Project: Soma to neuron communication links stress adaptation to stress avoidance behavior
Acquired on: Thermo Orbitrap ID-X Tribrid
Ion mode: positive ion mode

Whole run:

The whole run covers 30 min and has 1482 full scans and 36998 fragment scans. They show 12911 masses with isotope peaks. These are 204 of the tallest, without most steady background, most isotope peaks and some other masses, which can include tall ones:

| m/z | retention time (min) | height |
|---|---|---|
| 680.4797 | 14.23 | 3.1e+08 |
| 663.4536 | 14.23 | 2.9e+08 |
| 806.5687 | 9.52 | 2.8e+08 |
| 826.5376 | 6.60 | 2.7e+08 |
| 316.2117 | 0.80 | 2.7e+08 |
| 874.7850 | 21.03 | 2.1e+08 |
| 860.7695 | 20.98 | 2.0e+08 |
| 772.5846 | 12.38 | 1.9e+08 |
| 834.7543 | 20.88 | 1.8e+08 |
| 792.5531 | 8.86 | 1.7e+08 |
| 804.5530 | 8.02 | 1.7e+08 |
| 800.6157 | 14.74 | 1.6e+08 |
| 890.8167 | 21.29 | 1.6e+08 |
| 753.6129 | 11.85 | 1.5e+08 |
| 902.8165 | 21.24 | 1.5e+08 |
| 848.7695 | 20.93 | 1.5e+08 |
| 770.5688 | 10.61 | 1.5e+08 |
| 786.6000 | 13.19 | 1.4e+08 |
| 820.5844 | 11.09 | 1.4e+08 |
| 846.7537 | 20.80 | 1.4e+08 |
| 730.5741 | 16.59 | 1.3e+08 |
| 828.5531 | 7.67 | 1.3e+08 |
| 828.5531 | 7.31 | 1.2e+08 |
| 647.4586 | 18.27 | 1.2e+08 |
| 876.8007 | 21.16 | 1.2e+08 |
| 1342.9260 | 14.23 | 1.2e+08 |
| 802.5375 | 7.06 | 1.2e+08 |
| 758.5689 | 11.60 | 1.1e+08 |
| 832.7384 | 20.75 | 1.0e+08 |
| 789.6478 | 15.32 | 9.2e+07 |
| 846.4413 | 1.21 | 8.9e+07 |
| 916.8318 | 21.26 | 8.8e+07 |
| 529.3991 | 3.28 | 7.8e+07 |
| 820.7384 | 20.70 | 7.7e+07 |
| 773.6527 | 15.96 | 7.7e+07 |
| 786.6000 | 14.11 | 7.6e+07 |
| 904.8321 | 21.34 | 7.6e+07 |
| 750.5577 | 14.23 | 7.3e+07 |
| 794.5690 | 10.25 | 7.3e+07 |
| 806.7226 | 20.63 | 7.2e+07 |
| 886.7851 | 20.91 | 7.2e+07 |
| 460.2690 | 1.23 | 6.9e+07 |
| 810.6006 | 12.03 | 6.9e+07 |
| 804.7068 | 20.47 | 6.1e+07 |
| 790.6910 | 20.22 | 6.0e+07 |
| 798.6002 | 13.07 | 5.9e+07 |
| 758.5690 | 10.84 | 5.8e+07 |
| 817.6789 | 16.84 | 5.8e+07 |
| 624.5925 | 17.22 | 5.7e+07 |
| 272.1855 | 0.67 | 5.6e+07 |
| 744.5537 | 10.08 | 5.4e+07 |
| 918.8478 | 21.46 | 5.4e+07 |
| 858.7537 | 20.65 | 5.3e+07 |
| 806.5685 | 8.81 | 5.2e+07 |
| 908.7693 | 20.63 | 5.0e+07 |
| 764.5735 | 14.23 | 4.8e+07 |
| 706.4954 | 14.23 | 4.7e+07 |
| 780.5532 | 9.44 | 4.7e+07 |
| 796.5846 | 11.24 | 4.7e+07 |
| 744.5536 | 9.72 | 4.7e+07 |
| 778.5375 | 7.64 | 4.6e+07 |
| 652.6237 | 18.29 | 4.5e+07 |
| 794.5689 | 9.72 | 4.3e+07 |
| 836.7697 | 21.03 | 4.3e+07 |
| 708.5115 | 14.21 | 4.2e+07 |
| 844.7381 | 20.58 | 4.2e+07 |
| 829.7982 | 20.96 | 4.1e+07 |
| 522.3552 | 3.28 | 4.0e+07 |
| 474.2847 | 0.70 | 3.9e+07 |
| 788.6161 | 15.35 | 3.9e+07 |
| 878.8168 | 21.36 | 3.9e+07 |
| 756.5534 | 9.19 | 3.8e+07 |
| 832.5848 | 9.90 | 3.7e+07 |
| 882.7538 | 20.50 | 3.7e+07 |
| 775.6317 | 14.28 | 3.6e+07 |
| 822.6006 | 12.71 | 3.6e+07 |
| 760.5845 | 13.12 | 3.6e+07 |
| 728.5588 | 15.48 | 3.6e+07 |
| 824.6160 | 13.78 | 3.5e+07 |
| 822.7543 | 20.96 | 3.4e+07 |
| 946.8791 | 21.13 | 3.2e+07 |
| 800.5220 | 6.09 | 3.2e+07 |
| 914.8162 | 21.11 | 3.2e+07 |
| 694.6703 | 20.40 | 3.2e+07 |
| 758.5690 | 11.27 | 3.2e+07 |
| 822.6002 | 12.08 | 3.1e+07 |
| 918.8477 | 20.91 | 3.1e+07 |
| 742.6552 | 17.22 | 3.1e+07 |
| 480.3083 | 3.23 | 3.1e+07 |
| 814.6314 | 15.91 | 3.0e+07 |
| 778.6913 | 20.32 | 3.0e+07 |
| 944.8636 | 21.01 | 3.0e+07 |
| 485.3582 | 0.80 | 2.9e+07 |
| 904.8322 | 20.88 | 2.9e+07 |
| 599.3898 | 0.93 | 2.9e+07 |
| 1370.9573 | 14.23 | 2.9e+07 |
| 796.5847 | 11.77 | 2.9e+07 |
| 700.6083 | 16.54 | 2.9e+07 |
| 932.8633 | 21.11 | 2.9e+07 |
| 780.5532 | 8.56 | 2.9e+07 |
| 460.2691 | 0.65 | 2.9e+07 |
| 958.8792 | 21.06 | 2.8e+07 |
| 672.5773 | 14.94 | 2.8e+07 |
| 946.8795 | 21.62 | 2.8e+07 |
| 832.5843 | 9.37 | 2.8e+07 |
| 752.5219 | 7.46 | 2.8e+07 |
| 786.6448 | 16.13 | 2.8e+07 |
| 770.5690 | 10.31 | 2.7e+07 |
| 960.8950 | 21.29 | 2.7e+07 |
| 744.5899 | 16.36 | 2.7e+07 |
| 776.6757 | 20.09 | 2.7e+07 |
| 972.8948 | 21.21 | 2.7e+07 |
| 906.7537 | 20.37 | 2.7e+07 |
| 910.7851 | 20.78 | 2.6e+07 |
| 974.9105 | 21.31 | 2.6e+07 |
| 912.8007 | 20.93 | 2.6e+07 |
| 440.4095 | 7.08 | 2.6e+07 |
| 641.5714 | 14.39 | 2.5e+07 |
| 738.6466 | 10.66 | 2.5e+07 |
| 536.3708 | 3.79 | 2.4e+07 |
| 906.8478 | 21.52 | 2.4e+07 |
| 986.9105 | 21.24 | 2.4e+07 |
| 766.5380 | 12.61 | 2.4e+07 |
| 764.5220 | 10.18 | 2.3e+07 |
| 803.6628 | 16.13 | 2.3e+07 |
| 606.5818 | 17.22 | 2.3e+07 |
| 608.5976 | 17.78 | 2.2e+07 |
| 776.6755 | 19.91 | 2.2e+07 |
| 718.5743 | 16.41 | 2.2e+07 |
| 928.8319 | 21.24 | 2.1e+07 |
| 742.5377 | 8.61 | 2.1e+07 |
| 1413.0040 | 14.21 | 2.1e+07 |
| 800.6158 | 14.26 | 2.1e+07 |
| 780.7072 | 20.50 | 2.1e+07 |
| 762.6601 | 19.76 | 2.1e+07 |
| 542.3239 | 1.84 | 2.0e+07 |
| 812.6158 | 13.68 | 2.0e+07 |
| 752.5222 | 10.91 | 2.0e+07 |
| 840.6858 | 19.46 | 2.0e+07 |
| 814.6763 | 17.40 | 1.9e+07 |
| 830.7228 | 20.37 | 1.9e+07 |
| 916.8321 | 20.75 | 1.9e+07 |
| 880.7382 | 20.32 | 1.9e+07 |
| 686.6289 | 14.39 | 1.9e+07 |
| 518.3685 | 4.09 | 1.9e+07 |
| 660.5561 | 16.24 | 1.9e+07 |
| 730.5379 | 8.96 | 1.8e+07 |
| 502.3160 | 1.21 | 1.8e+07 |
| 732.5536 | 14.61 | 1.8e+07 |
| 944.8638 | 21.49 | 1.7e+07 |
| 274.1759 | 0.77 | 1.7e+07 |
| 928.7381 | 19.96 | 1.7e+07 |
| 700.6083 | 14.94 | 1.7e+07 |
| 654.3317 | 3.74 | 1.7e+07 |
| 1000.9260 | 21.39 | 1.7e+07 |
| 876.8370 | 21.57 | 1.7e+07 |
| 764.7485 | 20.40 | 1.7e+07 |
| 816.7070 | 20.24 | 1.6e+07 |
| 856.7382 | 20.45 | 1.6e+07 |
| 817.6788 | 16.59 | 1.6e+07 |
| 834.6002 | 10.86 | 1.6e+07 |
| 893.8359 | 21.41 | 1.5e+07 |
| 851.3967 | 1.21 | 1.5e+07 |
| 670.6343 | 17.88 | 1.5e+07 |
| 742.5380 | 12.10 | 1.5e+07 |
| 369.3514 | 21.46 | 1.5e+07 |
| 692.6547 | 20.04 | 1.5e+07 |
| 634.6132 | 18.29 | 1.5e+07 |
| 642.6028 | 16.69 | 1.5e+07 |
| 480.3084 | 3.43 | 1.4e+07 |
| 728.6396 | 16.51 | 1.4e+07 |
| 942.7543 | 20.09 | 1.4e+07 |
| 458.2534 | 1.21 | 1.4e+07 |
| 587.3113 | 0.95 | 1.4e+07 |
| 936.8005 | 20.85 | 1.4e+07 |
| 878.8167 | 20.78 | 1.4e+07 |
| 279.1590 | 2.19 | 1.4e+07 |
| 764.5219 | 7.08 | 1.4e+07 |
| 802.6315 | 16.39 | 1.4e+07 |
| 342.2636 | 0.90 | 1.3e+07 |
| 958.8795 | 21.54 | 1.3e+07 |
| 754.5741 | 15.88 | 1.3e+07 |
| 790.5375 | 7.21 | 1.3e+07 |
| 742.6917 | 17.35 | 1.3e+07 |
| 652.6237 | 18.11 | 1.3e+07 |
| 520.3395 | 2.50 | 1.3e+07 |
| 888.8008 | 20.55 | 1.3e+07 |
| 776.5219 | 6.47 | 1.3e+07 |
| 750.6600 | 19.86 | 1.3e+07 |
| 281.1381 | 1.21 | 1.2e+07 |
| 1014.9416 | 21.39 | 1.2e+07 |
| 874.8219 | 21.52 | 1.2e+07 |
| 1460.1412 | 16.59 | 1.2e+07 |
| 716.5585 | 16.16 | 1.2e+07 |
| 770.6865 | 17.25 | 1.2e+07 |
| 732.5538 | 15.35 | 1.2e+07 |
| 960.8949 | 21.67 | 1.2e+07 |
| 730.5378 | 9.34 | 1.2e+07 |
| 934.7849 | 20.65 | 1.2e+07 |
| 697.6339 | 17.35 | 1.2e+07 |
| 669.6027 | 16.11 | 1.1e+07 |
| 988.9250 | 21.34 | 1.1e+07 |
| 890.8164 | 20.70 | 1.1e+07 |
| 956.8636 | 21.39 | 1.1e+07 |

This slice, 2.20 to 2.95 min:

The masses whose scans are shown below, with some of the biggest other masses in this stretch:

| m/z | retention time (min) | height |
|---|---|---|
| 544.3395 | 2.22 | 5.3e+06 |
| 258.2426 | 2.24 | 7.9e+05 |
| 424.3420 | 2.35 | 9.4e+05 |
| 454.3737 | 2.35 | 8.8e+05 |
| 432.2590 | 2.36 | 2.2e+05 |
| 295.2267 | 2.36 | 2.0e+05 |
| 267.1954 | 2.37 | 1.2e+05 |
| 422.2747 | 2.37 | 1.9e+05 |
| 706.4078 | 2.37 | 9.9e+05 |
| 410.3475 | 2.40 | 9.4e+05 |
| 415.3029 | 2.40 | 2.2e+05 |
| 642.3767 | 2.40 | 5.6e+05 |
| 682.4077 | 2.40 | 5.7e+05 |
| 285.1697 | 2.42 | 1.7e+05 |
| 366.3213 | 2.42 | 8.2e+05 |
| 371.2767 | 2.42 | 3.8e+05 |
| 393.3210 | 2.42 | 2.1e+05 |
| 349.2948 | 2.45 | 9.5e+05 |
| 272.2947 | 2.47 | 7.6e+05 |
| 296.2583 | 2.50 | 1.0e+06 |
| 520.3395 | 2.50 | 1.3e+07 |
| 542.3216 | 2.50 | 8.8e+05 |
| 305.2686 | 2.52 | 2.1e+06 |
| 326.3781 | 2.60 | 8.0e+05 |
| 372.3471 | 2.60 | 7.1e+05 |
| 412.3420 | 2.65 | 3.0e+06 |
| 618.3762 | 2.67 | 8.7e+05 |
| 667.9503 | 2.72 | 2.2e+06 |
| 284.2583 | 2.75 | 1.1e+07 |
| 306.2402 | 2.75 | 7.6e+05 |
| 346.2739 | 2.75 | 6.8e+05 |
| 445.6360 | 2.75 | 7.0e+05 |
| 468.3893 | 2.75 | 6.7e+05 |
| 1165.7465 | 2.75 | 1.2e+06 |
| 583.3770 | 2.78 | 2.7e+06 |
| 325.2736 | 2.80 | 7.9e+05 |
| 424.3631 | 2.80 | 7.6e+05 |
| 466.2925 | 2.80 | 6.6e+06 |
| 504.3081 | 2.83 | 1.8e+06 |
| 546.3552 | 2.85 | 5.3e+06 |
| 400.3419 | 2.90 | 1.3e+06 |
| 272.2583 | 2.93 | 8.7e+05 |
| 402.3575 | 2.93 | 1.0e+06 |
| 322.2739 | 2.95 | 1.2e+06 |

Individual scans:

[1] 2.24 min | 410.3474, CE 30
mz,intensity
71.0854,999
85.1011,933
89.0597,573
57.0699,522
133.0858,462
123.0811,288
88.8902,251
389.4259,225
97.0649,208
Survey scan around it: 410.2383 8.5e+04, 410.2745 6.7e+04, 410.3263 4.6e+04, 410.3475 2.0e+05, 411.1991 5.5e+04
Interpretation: Likely formula C21H44O6 ([M+NH4]+, ion C21H48NO6+). (p = 0.73) Likely class: Organooxygen compounds. The spectrum may be mixed.
Possible structures for C21H44O6 [M+NH4]+ (probability):
2-[2-[2-[2-(2-undecoxyethoxy)ethoxy]ethoxy]ethoxy]ethanol, CCCCCCCCCCCOCCOCCOCCOCCOCCO (0.30)
CCC(C)CCCCCCCOCCOCCOCCOCCOCCO (0.05)
none of these (0.65)
Peaks:
57.0699: C4H9+
71.0854: C5H11+
85.1011: C6H13+
97.0649: C6H9O+
123.0811: C8H11O+

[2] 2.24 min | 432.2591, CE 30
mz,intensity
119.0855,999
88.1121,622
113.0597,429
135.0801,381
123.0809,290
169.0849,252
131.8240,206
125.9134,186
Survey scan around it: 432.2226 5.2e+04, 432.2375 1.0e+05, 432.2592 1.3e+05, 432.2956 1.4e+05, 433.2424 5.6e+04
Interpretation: By mass alone: 135.0801 C9H11O+, 119.0855 C9H11+, 113.0597 C6H9O2+, 88.1121 C5H14N+. The spectrum may be mixed.

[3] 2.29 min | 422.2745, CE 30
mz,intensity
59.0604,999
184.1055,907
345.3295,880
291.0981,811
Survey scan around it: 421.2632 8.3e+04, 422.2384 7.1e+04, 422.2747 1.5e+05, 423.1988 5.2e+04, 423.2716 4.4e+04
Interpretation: Ion formula probably C20H40NO8+. This ion alone may not settle the call. Much of the strong signal is not assigned to this ion.

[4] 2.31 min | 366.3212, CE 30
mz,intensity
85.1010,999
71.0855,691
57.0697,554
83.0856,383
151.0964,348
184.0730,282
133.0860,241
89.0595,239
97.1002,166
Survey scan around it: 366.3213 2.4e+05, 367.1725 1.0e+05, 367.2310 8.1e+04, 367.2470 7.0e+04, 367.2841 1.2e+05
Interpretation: Likely formula C19H40O5 ([M+NH4]+, ion C19H44NO5+). (p = 0.97).
Possible structures for C19H40O5 [M+NH4]+ (probability):
2-[2-[2-(2-undecoxyethoxy)ethoxy]ethoxy]ethanol, CCCCCCCCCCCOCCOCCOCCOCCO (0.11)
CCCCCCCCCCOCC(C)OCCOCCOCCO (in silico) (0.06)
2-[2-[2-[2-(3-methyldecoxy)ethoxy]ethoxy]ethoxy]ethanol, CCCCCCCC(C)CCOCCOCCOCCOCCO (0.05)
2-[2-[2-[2-(4-methyldecoxy)ethoxy]ethoxy]ethoxy]ethanol, CCCCCCC(C)CCCOCCOCCOCCOCCO (0.04)
none of these (0.74)
Peaks:
57.0697: C4H9+
71.0855: C5H11+
83.0856: C6H11+
85.1010: C6H13+
97.1002: C7H13+
151.0964: C6H15O4+

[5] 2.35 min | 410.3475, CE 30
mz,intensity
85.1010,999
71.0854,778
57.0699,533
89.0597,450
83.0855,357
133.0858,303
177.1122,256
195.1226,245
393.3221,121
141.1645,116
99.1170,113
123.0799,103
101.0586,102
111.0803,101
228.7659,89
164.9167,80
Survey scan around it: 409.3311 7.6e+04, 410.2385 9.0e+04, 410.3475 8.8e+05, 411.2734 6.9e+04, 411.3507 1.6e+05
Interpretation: Likely formula C21H44O6 ([M+NH4]+, ion C21H48NO6+). (p = 0.97).
Possible structures for C21H44O6 [M+NH4]+ (probability):
CCCCCCCCCCOCC(C)OCCOCCOCCOCCO (in silico) (0.09)
CCCCCCCCCCOCCCOCCOCCOCCOCCO (in silico) (0.05)
none of these (0.86)
Peaks:
57.0699: C4H9+
71.0854: C5H11+
83.0855: C6H11+
85.1010: C6H13+
99.1170: C7H15+
101.0586: C5H9O2+
111.0803: C7H11O+
123.0799: C8H11O+
195.1226: C8H19O5+

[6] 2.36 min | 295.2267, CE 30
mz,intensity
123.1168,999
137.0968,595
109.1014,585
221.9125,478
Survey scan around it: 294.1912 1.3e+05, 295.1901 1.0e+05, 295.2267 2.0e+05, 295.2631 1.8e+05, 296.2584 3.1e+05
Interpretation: Composition C18H31O3+; not identified further. (p = 0.93).
Peaks:
109.1014: C8H13+
123.1168: C9H15+
137.0968: C9H13O+

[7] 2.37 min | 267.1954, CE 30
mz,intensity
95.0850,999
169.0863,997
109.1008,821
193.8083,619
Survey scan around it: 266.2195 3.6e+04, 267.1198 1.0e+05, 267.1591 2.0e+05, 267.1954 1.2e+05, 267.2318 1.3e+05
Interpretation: Composition C16H27O3+; not identified further. (p = 0.92).
Peaks:
95.0850: C7H11+
109.1008: C8H13+
169.0863: C9H13O3+ (C7H14 lost)

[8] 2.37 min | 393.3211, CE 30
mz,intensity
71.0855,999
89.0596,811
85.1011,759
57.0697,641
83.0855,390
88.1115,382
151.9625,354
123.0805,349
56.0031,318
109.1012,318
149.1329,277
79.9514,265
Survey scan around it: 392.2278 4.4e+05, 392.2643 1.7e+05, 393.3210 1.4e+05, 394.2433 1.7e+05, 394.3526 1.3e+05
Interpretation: Composition C21H45O6+; not identified further. This ion alone may not settle the call. (p = 0.91).
Peaks:
57.0697: C4H9+
71.0855: C5H11+
83.0855: C6H11+
85.1011: C6H13+
109.1012: C8H13+
123.0805: C8H11O+
149.1329: C11H17+

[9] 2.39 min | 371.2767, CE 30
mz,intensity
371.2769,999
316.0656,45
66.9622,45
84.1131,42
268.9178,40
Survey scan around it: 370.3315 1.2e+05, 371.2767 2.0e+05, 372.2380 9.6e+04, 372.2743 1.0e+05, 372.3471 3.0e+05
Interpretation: Elutes with scan 4, and together they fit one molecule, C19H40O5, as [M+NH4]+ there and [M+Na]+ here. So this ion is probably C19H40NaO5+.

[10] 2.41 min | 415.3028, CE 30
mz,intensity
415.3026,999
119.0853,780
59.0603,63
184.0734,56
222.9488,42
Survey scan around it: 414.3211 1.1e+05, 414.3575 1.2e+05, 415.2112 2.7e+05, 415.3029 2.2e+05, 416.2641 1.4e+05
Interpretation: Comes out with scan 1, and the two masses fit one molecule, C21H44O6, as [M+NH4]+ there and [M+Na]+ here. That would make the ion C21H44NaO6+.
Peaks:
119.0853: C9H11+
415.3026: C21H44NaO6+ (precursor)

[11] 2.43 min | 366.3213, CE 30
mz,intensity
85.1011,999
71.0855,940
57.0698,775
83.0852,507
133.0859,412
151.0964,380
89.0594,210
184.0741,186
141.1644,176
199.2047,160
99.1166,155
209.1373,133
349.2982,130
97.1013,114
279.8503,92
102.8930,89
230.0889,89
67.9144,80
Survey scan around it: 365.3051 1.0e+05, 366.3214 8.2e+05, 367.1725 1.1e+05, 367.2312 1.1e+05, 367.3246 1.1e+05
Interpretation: Likely formula C19H40O5 ([M+NH4]+, ion C19H44NO5+). (p = 0.97). Likely class: Organooxygen compounds.
Possible structures for C19H40O5 [M+NH4]+ (probability):
2-[2-[2-(2-undecoxyethoxy)ethoxy]ethoxy]ethanol, CCCCCCCCCCCOCCOCCOCCOCCO (0.11)
CCCCCCCCCCOCC(C)OCCOCCOCCO (in silico) (0.06)
2-[2-[2-[2-(3-methyldecoxy)ethoxy]ethoxy]ethoxy]ethanol, CCCCCCCC(C)CCOCCOCCOCCOCCO (0.05)
2-[2-[2-[2-(4-methyldecoxy)ethoxy]ethoxy]ethoxy]ethanol, CCCCCCC(C)CCCOCCOCCOCCOCCO (0.04)
none of these (0.74)
Peaks:
57.0698: C4H9+
71.0855: C5H11+
83.0852: C6H11+
85.1011: C6H13+
97.1013: C7H13+
99.1166: C7H15+
141.1644: C10H21+
151.0964: C6H15O4+
199.2047: C13H27O+
209.1373: C9H21O5+

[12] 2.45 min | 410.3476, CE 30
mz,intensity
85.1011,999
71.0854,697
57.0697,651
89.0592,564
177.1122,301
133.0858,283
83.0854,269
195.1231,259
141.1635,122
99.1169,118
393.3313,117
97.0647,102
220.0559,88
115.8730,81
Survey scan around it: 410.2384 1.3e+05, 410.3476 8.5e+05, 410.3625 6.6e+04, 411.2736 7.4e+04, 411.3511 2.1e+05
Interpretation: Likely formula C21H44O6 ([M+NH4]+, ion C21H48NO6+). (p = 0.97). Likely class: Organooxygen compounds.
Possible structures for C21H44O6 [M+NH4]+ (probability):
CCCCCCCCCCOCC(C)OCCOCCOCCOCCO (in silico) (0.09)
CCCCCCCCCCOCCCOCCOCCOCCOCCO (in silico) (0.05)
none of these (0.86)
Peaks:
57.0697: C4H9+
71.0854: C5H11+
83.0854: C6H11+
85.1011: C6H13+
97.0647: C6H9O+
99.1169: C7H15+
141.1635: C10H21+
195.1231: C8H19O5+

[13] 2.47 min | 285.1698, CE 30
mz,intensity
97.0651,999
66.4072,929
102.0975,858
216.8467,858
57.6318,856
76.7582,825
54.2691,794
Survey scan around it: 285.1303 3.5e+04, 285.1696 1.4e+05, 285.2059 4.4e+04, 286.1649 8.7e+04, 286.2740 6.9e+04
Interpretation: Ion formula probably C15H25O5+. This ion alone may not settle the call. Much of the strong signal is not assigned to this ion. The spectrum may be mixed.

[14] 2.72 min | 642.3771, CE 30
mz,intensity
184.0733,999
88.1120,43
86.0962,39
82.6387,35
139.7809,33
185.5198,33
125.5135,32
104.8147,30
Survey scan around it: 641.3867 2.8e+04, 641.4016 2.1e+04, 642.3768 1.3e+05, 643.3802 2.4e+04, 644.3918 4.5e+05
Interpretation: Ion formula probably C33H57NO9P+. A better scan would help confirm this. (p = 0.71).
Peaks:
88.1120: C5H14N+
184.0733: C5H15NO4P+

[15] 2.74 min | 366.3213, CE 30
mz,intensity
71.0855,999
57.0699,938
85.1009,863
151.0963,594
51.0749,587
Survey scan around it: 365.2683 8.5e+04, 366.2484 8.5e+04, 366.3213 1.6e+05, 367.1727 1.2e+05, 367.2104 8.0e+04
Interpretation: Likely formula C19H40O5 ([M+NH4]+, ion C19H44NO5+). (p = 0.72).
Possible structures for C19H40O5 [M+NH4]+ (probability):
2-[2-[2-(2-undecoxyethoxy)ethoxy]ethoxy]ethanol, CCCCCCCCCCCOCCOCCOCCOCCO (0.35)
none of these (0.65)
Peaks:
57.0699: C4H9+
71.0855: C5H11+
85.1009: C6H13+
151.0963: C6H15O4+

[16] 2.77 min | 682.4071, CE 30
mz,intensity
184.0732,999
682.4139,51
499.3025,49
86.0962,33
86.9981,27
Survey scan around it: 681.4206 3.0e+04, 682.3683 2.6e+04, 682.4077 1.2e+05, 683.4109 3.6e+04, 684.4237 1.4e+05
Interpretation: Tentatively the lipid PS 30:4 (C36H62NO10P, [M+H-H2O]+). (p = 0.65).
Peaks:
184.0732: C5H15NO4P+
499.3025: C23H48O9P+
682.4139: C36H61NO9P+ (precursor)

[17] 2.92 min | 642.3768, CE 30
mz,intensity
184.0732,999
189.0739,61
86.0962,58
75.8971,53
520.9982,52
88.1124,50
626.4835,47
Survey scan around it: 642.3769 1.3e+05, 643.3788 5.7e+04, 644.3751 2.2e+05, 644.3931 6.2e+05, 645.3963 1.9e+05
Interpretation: Ion formula probably C33H57NO9P+. A better scan would help confirm this. (p = 0.71).
Peaks:
86.0962: C5H12N+
88.1124: C5H14N+
184.0732: C5H15NO4P+

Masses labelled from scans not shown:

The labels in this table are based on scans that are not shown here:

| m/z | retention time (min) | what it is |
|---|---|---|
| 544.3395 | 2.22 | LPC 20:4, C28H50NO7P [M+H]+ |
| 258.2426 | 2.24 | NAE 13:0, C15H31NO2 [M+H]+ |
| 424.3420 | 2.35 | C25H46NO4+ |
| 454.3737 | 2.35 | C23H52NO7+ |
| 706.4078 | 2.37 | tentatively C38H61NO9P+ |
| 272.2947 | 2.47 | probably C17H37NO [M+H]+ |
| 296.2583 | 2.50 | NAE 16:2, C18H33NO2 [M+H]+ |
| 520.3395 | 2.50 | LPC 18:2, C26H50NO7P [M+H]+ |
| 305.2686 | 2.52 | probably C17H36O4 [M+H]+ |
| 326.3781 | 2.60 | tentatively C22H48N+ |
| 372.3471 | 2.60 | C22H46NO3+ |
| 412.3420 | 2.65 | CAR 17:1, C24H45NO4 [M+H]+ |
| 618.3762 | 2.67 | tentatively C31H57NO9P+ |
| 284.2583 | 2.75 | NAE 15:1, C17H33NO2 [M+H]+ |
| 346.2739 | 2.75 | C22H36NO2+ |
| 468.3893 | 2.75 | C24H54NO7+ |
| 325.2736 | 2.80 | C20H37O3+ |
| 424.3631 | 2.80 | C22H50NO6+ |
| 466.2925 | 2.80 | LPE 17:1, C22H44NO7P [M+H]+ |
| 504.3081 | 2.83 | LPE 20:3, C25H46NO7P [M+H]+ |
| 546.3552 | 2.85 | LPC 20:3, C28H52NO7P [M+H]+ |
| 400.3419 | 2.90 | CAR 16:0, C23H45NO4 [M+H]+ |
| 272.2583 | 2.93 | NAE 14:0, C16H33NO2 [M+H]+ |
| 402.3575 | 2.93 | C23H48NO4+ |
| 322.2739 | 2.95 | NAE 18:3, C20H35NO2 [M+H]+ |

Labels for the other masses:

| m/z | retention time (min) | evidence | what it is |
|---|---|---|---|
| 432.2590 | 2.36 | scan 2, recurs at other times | not assigned (perhaps background, or a peak's tail) |
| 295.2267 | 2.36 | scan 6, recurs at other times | C18H31O3+ (perhaps background, or a peak's tail) |
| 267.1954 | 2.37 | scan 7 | C16H27O3+ |
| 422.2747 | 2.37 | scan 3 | tentatively C20H40NO8+ (the spectrum may be mixed) |
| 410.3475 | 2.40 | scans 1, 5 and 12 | probably C21H44O6 [M+NH4]+ (the spectrum may be mixed) |
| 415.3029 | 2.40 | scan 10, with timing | probably [M+Na]+ of the molecule that gives 410.3475 (C21H44O6) |
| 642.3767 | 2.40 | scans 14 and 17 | tentatively C33H57NO9P+ |
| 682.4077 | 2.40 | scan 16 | tentatively PS 30:4, C36H62NO10P [M+H-H2O]+ |
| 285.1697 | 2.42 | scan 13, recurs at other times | tentatively C15H25O5+ (the spectrum may be mixed) (perhaps background, or a peak's tail) |
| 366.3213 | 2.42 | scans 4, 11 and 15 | probably C19H40O5 [M+NH4]+ |
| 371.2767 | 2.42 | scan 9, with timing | probably [M+Na]+ of the molecule that gives 366.3213 (C19H40O5) |
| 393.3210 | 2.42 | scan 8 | probably C21H45O6+ |
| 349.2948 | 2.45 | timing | probably [M+H]+ of the molecule that gives 366.3213 (C19H40O5) |
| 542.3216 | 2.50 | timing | probably [M+Na]+ of the molecule that gives 520.3395 (LPC 18:2) |
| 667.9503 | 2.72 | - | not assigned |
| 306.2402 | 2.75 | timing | probably [M+Na]+ of the molecule that gives 284.2583 (NAE 15:1) |
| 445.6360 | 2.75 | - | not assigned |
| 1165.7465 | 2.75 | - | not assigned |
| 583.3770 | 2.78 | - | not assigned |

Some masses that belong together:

- At 2.40 min, 2 masses probably come from one molecule, C21H44O6: 410.3475 [M+NH4]+ and 415.3029 [M+Na]+.
- At 2.42 min, 3 masses probably come from one molecule, C19H40O5: 366.3213 [M+NH4]+, 349.2948 [M+H]+ and 371.2767 [M+Na]+.
- At 2.50 min, 2 masses probably come from one molecule, LPC 18:2 (C26H50NO7P): 520.3395 [M+H]+ and 542.3216 [M+Na]+.
- At 2.75 min, 2 masses probably come from one molecule, NAE 15:1 (C17H33NO2): 284.2583 [M+H]+ and 306.2402 [M+Na]+.